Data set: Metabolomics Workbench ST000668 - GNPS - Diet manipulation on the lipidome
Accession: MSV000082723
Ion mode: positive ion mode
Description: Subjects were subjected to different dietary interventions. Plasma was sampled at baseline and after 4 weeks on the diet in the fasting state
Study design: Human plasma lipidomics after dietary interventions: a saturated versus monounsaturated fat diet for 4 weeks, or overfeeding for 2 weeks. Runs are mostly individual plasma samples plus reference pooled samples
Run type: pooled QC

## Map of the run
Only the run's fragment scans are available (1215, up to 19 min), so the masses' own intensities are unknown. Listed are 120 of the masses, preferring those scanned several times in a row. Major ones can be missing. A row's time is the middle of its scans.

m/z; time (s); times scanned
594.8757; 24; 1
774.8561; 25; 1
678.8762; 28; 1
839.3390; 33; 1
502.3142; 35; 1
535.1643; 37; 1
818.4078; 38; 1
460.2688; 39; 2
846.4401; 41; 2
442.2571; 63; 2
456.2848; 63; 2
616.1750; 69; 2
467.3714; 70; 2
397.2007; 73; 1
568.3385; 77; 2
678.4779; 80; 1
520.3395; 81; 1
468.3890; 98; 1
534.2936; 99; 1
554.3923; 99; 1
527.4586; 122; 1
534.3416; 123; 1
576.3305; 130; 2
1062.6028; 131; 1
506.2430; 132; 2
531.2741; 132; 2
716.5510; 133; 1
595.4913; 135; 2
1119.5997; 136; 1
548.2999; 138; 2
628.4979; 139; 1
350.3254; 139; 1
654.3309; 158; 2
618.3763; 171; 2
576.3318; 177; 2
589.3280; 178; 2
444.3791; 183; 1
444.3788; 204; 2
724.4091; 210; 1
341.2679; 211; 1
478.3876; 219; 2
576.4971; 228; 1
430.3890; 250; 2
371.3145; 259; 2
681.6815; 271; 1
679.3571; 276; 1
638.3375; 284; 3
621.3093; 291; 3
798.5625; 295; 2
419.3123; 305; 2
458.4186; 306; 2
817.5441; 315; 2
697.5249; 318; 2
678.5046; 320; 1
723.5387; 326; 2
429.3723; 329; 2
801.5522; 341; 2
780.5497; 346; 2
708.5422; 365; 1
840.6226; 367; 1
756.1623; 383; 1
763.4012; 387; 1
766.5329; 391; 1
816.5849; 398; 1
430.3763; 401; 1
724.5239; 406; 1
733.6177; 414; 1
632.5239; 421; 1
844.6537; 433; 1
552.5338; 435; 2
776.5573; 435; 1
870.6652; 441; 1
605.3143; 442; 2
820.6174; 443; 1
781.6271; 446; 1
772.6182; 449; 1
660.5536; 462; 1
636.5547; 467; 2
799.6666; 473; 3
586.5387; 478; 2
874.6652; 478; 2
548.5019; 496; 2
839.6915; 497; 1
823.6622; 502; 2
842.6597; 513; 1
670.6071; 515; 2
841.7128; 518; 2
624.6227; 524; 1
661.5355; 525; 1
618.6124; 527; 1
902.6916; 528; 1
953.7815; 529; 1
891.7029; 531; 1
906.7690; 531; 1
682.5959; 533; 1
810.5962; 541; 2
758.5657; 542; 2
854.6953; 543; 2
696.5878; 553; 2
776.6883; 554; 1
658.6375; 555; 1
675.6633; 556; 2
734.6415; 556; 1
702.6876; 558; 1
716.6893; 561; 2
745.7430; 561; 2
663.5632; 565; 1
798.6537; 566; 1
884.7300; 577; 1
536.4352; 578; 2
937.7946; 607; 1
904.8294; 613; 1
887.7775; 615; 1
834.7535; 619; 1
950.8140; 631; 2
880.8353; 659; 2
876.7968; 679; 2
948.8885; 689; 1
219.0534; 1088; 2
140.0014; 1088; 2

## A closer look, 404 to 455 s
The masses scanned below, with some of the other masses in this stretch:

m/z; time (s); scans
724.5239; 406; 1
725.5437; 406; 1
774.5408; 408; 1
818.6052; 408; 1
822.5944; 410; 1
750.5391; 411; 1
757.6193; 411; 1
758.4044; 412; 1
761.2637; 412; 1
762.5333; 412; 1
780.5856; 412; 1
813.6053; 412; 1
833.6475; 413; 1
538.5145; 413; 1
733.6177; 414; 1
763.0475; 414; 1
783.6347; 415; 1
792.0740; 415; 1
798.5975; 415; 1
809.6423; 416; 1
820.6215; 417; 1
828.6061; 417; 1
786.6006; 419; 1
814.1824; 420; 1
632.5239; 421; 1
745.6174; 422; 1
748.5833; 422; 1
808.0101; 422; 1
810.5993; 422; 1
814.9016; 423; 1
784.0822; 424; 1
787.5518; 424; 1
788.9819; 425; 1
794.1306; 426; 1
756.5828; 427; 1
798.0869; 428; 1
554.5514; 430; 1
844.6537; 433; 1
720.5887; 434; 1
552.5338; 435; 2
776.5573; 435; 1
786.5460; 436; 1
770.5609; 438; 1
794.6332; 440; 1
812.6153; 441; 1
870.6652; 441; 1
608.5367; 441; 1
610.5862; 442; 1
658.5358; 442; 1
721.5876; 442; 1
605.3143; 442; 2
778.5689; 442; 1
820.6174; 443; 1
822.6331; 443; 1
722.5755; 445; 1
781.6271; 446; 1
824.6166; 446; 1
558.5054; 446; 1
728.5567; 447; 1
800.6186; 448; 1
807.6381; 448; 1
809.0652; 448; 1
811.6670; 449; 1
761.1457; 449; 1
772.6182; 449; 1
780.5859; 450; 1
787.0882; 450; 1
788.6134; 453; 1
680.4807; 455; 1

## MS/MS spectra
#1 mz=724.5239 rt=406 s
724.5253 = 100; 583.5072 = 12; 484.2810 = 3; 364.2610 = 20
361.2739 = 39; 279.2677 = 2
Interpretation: Tentatively the lipid PE O-36:5 (C41H74NO7P, [M+H]+). Confidence 0.59.
Peak assignments:
  279.2677 = C19H35O+
  361.2739 = C23H37O3+
  484.2810 = C25H43NO6P+
  583.5072 = C39H67O3+
  724.5253 = C41H75NO7P+ precursor

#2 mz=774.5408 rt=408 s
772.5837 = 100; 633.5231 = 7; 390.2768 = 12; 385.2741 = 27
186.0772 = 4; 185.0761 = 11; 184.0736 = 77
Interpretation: Ion formula probably C45H77NO7P+. Confidence 0.80. Class: Glycerophospholipids.
Peak assignments:
  184.0736 = C5H15NO4P+
  633.5231 = C43H69O3+

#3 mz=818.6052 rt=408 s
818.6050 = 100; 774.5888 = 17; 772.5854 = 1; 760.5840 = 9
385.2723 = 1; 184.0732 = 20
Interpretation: [M+H]+ of PC O-40:7, C48H84NO7P (rule-based lipid annotation). Only the total of carbons and double bonds is known.
Peak assignments:
  184.0732 = C5H15NO4P+
  818.6050 = C48H85NO7P+ precursor

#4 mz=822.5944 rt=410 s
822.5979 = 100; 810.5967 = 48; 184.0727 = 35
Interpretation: C47H85NO8P+; most likely C47H84NO8P as [M+H]+. No structure assigned. Confidence 0.99. Class: Glycerophospholipids.
Peak assignments:
  184.0727 = C5H15NO4P+
  822.5979 = C47H85NO8P+ precursor

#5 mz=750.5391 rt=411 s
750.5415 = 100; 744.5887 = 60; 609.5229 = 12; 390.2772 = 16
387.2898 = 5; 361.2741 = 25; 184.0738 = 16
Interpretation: Ion formula C43H77NO7P+; adduct and structure open. Confidence 0.92.
Peak assignments:
  184.0738 = C5H15NO4P+
  361.2741 = C23H37O3+
  387.2898 = C25H39O3+
  609.5229 = C41H69O3+
  750.5415 = C43H77NO7P+ precursor

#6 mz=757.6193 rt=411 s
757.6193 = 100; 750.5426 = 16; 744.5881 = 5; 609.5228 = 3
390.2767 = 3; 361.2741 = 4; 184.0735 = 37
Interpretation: sphingomyelin; SM 38:2;O2; C43H85N2O6P; [M+H]+. Sum composition; the individual chains are not resolved.
Peak assignments:
  184.0735 = C5H15NO4P+
  757.6193 = C43H86N2O6P+ precursor

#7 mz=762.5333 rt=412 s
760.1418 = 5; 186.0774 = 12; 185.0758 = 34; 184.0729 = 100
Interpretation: C40H77NO10P+; most likely C40H76NO10P as [M+H]+. No structure assigned. Confidence 0.97.
Peak assignments:
  184.0729 = C5H15NO4P+

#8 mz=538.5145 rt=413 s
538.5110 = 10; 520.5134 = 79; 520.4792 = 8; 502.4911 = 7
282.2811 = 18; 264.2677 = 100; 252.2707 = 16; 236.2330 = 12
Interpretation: Lipid: Cer 18:1;O2/16:0 (C34H67NO3, [M+H]+).
Peak assignments:
  252.2707 = C17H34N+
  264.2677 = C18H34N+
  282.2811 = C18H36NO+
  520.5134 = C34H66NO2+

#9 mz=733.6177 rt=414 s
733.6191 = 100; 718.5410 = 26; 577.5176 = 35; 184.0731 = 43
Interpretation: [M+H]+ of SM 36:0;O2, C41H85N2O6P (rule-based lipid annotation).
Peak assignments:
  184.0731 = C5H15NO4P+
  733.6191 = C41H86N2O6P+ precursor

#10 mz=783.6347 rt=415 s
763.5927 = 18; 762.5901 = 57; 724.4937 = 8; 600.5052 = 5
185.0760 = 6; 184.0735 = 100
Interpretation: Level 3: SM 40:3;O2 | C45H87N2O6P | [M+H]+. Sum composition; the individual chains are not resolved.
Peak assignments:
  184.0735 = C5H15NO4P+

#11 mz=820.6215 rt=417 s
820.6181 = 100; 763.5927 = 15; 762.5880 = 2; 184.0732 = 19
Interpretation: Tentatively the lipid PC O-40:6 (C48H86NO7P, [M+H]+). Confidence 0.53.
Peak assignments:
  184.0732 = C5H15NO4P+
  763.5927 = C46H84O6P+
  820.6181 = C48H87NO7P+ precursor

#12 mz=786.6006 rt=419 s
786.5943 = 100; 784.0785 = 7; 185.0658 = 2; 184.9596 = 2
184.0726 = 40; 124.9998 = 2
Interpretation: Level 3: PC 36:2 | C44H84NO8P | [M+H]+. Sum composition; the individual chains are not resolved.
Peak assignments:
  124.9998 = C2H6O4P+
  184.0726 = C5H15NO4P+
  786.5943 = C44H85NO8P+ precursor

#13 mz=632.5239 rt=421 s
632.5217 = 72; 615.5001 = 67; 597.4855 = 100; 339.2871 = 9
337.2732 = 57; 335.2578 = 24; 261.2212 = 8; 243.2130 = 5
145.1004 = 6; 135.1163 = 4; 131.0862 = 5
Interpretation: diacylglycerol; DG 18:2_18:3; C39H66O5; [M+NH4]+.
Peak assignments:
  131.0862 = C10H11+
  135.1163 = C10H15+
  145.1004 = C11H13+
  261.2212 = C18H29O+
  335.2578 = C21H35O3+
  337.2732 = C21H37O3+
  339.2871 = C21H39O3+
  597.4855 = C39H65O4+
  615.5001 = C39H67O5+
  632.5217 = C39H70NO5+ precursor

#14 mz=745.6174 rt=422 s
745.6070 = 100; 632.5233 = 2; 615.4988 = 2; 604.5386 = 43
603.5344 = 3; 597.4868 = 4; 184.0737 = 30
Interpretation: Lipid: SM 37:1;O2 (C42H85N2O6P, [M+H]+). Sum composition; the individual chains are not resolved.
Peak assignments:
  184.0737 = C5H15NO4P+

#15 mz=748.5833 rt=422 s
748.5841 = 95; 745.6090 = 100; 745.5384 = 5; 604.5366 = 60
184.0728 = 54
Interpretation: [M+H]+ of PC 33:0, C41H82NO8P (rule-based lipid annotation). Only the total of carbons and double bonds is known.
Peak assignments:
  184.0728 = C5H15NO4P+
  748.5841 = C41H83NO8P+ precursor

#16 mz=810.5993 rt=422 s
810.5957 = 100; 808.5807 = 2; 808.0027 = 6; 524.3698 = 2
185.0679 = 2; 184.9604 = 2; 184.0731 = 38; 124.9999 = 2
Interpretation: Fragments are those of a phosphatidylcholine. Mass fits PC 38:4, C46H84NO8P, as [M+H]+. Sum composition; the individual chains are not resolved.
Peak assignments:
  124.9999 = C2H6O4P+
  184.0731 = C5H15NO4P+
  524.3698 = C26H55NO7P+
  810.5957 = C46H85NO8P+ precursor

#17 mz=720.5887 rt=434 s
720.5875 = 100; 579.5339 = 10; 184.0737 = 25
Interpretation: Likely the lipid PC O-32:0 (C40H82NO7P, [M+H]+). Confidence 0.85.
Peak assignments:
  184.0737 = C5H15NO4P+
  579.5339 = C37H71O4+
  720.5875 = C40H83NO7P+ precursor

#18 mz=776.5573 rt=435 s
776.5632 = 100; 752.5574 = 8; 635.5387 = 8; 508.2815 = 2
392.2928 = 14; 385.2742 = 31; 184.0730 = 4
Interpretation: Ion formula C45H79NO7P+; adduct and structure open. Confidence 1.00. Class: Glycerophospholipids.
Peak assignments:
  184.0730 = C5H15NO4P+
  508.2815 = C27H43NO6P+
  635.5387 = C43H71O3+
  776.5632 = C45H79NO7P+ precursor

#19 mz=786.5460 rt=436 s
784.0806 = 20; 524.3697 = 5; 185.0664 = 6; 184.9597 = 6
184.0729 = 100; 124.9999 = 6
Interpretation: Tentatively the lipid PC O-38:9 (C46H76NO7P, [M+H]+). Confidence 0.61.
Peak assignments:
  124.9999 = C2H6O4P+
  184.0729 = C5H15NO4P+

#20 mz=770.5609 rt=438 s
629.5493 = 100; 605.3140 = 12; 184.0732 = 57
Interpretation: Ion formula C43H81NO8P+; adduct and structure open. Confidence 0.97.
Peak assignments:
  184.0732 = C5H15NO4P+
  629.5493 = C41H73O4+

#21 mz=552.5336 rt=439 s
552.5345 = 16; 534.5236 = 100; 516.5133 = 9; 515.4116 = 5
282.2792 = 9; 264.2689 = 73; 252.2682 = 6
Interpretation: Fragments are those of a ceramide. Mass fits Cer 18:1;O2/17:0, C35H69NO3, as [M+H]+. Double-bond positions are not determined.
Peak assignments:
  252.2682 = C17H34N+
  264.2689 = C18H34N+
  282.2792 = C18H36NO+
  516.5133 = C35H66NO+
  534.5236 = C35H68NO2+
  552.5345 = C35H70NO3+ precursor

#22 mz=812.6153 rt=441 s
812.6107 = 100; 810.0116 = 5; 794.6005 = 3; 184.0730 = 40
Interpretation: Lipid: PC 38:3 (C46H86NO8P, [M+H]+).
Peak assignments:
  184.0730 = C5H15NO4P+
  794.6005 = C46H85NO7P+
  812.6107 = C46H87NO8P+ precursor

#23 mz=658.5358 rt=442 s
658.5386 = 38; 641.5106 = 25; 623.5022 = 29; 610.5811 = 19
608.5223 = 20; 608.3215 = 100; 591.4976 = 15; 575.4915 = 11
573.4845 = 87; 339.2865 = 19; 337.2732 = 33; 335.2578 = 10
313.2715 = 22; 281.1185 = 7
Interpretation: DG 38:6, C41H68O5, [M+NH4]+; diacylglycerol by its class-specific fragments. Sum composition; the individual chains are not resolved.
Peak assignments:
  281.1185 = C18H17O3+
  313.2715 = C19H37O3+
  335.2578 = C21H35O3+
  337.2732 = C21H37O3+
  339.2865 = C21H39O3+
  573.4845 = C37H65O4+
  591.4976 = C37H67O5+
  608.5223 = C37H70NO5+
  623.5022 = C41H67O4+
  641.5106 = C41H69O5+
  658.5386 = C41H72NO5+ precursor

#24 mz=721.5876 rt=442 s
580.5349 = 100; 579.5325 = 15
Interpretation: Ion formula probably C40H83NO7P+. What was isolated is the M+1 isotope of that ion. Confidence 0.55.

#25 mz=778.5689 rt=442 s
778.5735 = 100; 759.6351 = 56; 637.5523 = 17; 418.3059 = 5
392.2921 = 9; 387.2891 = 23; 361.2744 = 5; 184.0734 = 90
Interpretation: Ion formula probably C45H79NO7P+. What was isolated is the M+2 isotope of that ion. Confidence 0.59.

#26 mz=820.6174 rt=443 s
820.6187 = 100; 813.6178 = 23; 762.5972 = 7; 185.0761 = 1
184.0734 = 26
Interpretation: [M+H]+ of PC O-40:6, C48H86NO7P (rule-based lipid annotation).
Peak assignments:
  184.0734 = C5H15NO4P+
  820.6187 = C48H87NO7P+ precursor

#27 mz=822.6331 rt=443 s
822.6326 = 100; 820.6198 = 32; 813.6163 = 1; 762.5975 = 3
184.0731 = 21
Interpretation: ether phosphatidylcholine; PC O-40:5; C48H88NO7P; [M+H]+. Sum composition; the individual chains are not resolved.
Peak assignments:
  184.0731 = C5H15NO4P+
  822.6326 = C48H89NO7P+ precursor

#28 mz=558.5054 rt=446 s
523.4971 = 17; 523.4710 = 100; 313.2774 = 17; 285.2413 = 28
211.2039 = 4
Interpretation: Fragments are those of a diacylglycerol. Mass fits DG 14:0_16:0, C33H64O5, as [M+NH4]+.
Peak assignments:
  211.2039 = C14H27O+
  285.2413 = C17H33O3+
  523.4710 = C33H63O4+

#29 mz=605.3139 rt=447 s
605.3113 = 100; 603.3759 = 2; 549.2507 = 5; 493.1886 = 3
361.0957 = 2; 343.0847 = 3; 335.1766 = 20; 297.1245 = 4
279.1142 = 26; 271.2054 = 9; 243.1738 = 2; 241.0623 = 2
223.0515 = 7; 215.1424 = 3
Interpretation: Formula C33H50O6P2, ion [M+H]+. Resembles Bis (2,4-di-tert-butylphenyl) pentaerythritol diphosphite (CC(C)(C)c1ccc(OP2OCC3(CO2)COP(Oc2ccc(C(C)(C)C)cc2C(C)(C)C)OC3)c(C(C)(C)C)c1) but not peak for peak; possibly an isomer.
Peak assignments:
  215.1424 = C15H19O+
  243.1738 = C17H23O+
  271.2054 = C19H27O+
  605.3113 = C33H51O6P2+ precursor

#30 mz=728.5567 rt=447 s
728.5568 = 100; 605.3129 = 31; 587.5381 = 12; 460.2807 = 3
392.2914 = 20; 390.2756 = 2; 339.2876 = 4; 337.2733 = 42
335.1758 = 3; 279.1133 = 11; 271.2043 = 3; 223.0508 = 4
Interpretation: C41H79NO7P+; most likely C41H78NO7P as [M+H]+. No structure assigned. Confidence 0.99.
Peak assignments:
  223.0508 = C11H12O3P+
  271.2043 = C19H27O+
  279.1133 = C15H20O3P+
  335.1758 = C19H28O3P+
  337.2733 = C21H37O3+
  339.2876 = C21H39O3+
  460.2807 = C23H43NO6P+
  587.5381 = C39H71O3+
  728.5568 = C41H79NO7P+ precursor

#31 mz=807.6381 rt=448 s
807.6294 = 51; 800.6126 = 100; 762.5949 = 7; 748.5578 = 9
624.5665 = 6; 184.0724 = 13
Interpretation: Ion formula probably C45H89N2NaO6P+. This scan alone may not settle the call. Some main peaks are unassigned, so the spectrum may be mixed.

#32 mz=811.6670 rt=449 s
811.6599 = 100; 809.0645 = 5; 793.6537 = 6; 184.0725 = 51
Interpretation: SM 42:3;O2, C47H91N2O6P, [M+H]+; sphingomyelin by its class-specific fragments.
Peak assignments:
  184.0725 = C5H15NO4P+
  793.6537 = C47H90N2O5P+
  811.6599 = C47H92N2O6P+ precursor

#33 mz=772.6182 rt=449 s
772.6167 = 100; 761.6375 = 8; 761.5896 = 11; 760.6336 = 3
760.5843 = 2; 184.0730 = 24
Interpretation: Level 3: PC O-36:2 | C44H86NO7P | [M+H]+.
Peak assignments:
  184.0730 = C5H15NO4P+
  772.6167 = C44H87NO7P+ precursor

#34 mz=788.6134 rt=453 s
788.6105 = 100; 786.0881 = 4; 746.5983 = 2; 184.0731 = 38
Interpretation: Level 3: PC 36:1 | C44H86NO8P | [M+H]+. Only the total of carbons and double bonds is known.
Peak assignments:
  184.0731 = C5H15NO4P+
  788.6105 = C44H87NO8P+ precursor

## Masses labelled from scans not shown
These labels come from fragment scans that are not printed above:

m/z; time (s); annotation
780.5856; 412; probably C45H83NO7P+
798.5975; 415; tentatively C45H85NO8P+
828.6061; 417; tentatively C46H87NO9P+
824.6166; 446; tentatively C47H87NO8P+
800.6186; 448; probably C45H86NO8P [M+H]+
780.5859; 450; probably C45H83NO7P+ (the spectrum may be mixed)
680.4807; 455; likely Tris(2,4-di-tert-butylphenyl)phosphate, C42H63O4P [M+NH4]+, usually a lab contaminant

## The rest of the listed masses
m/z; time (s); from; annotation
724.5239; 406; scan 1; tentatively PE O-36:5, C41H74NO7P [M+H]+
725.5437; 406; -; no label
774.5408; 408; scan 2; tentatively C45H77NO7P+
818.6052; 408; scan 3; PC O-40:7, C48H84NO7P [M+H]+
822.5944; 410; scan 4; probably C47H84NO8P [M+H]+
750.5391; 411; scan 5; C43H77NO7P+
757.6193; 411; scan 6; SM 38:2;O2, C43H85N2O6P [M+H]+
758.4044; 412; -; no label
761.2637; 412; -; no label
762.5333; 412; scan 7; probably C40H76NO10P [M+H]+
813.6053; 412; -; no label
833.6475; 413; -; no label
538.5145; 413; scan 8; Cer 18:1;O2/16:0, C34H67NO3 [M+H]+
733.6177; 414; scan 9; SM 36:0;O2, C41H85N2O6P [M+H]+
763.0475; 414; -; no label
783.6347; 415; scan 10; SM 40:3;O2, C45H87N2O6P [M+H]+
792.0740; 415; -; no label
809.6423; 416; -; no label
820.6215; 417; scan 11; tentatively PC O-40:6, C48H86NO7P [M+H]+
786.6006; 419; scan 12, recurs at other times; PC 36:2, C44H84NO8P [M+H]+ (perhaps background, or a peak's tail)
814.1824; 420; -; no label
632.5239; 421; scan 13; DG 18:2_18:3, C39H66O5 [M+NH4]+
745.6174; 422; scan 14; SM 37:1;O2, C42H85N2O6P [M+H]+
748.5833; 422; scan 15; PC 33:0, C41H82NO8P [M+H]+
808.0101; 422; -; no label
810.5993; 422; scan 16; PC 38:4, C46H84NO8P [M+H]+
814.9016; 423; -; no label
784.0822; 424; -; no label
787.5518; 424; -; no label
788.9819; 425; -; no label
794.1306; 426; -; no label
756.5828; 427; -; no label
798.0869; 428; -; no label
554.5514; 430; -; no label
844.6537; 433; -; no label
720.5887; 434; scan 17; likely PC O-32:0, C40H82NO7P [M+H]+
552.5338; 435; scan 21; Cer 18:1;O2/17:0, C35H69NO3 [M+H]+
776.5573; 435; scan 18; C45H79NO7P+
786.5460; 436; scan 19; tentatively PC O-38:9, C46H76NO7P [M+H]+
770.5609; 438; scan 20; C43H81NO8P+
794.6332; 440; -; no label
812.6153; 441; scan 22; PC 38:3, C46H86NO8P [M+H]+
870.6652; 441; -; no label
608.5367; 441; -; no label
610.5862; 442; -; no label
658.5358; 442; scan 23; DG 38:6, C41H68O5 [M+NH4]+
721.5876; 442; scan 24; perhaps an isotope peak of C40H83NO7P+
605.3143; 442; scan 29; tentatively Bis (2,4-di-tert-butylphenyl) pentaerythritol diphosphite or an isomer, C33H50O6P2 [M+H]+, usually a lab contaminant
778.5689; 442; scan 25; perhaps an isotope peak of C45H79NO7P+
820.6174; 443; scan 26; PC O-40:6, C48H86NO7P [M+H]+
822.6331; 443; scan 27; PC O-40:5, C48H88NO7P [M+H]+
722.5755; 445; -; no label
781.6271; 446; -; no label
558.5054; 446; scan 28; DG 14:0_16:0, C33H64O5 [M+NH4]+
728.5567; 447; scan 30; probably C41H78NO7P [M+H]+
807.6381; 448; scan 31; tentatively C45H89N2NaO6P+ (the spectrum may be mixed)
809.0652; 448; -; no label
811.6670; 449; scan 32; SM 42:3;O2, C47H91N2O6P [M+H]+
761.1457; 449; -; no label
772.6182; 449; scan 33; PC O-36:2, C44H86NO7P [M+H]+
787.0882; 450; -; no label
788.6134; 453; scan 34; PC 36:1, C44H86NO8P [M+H]+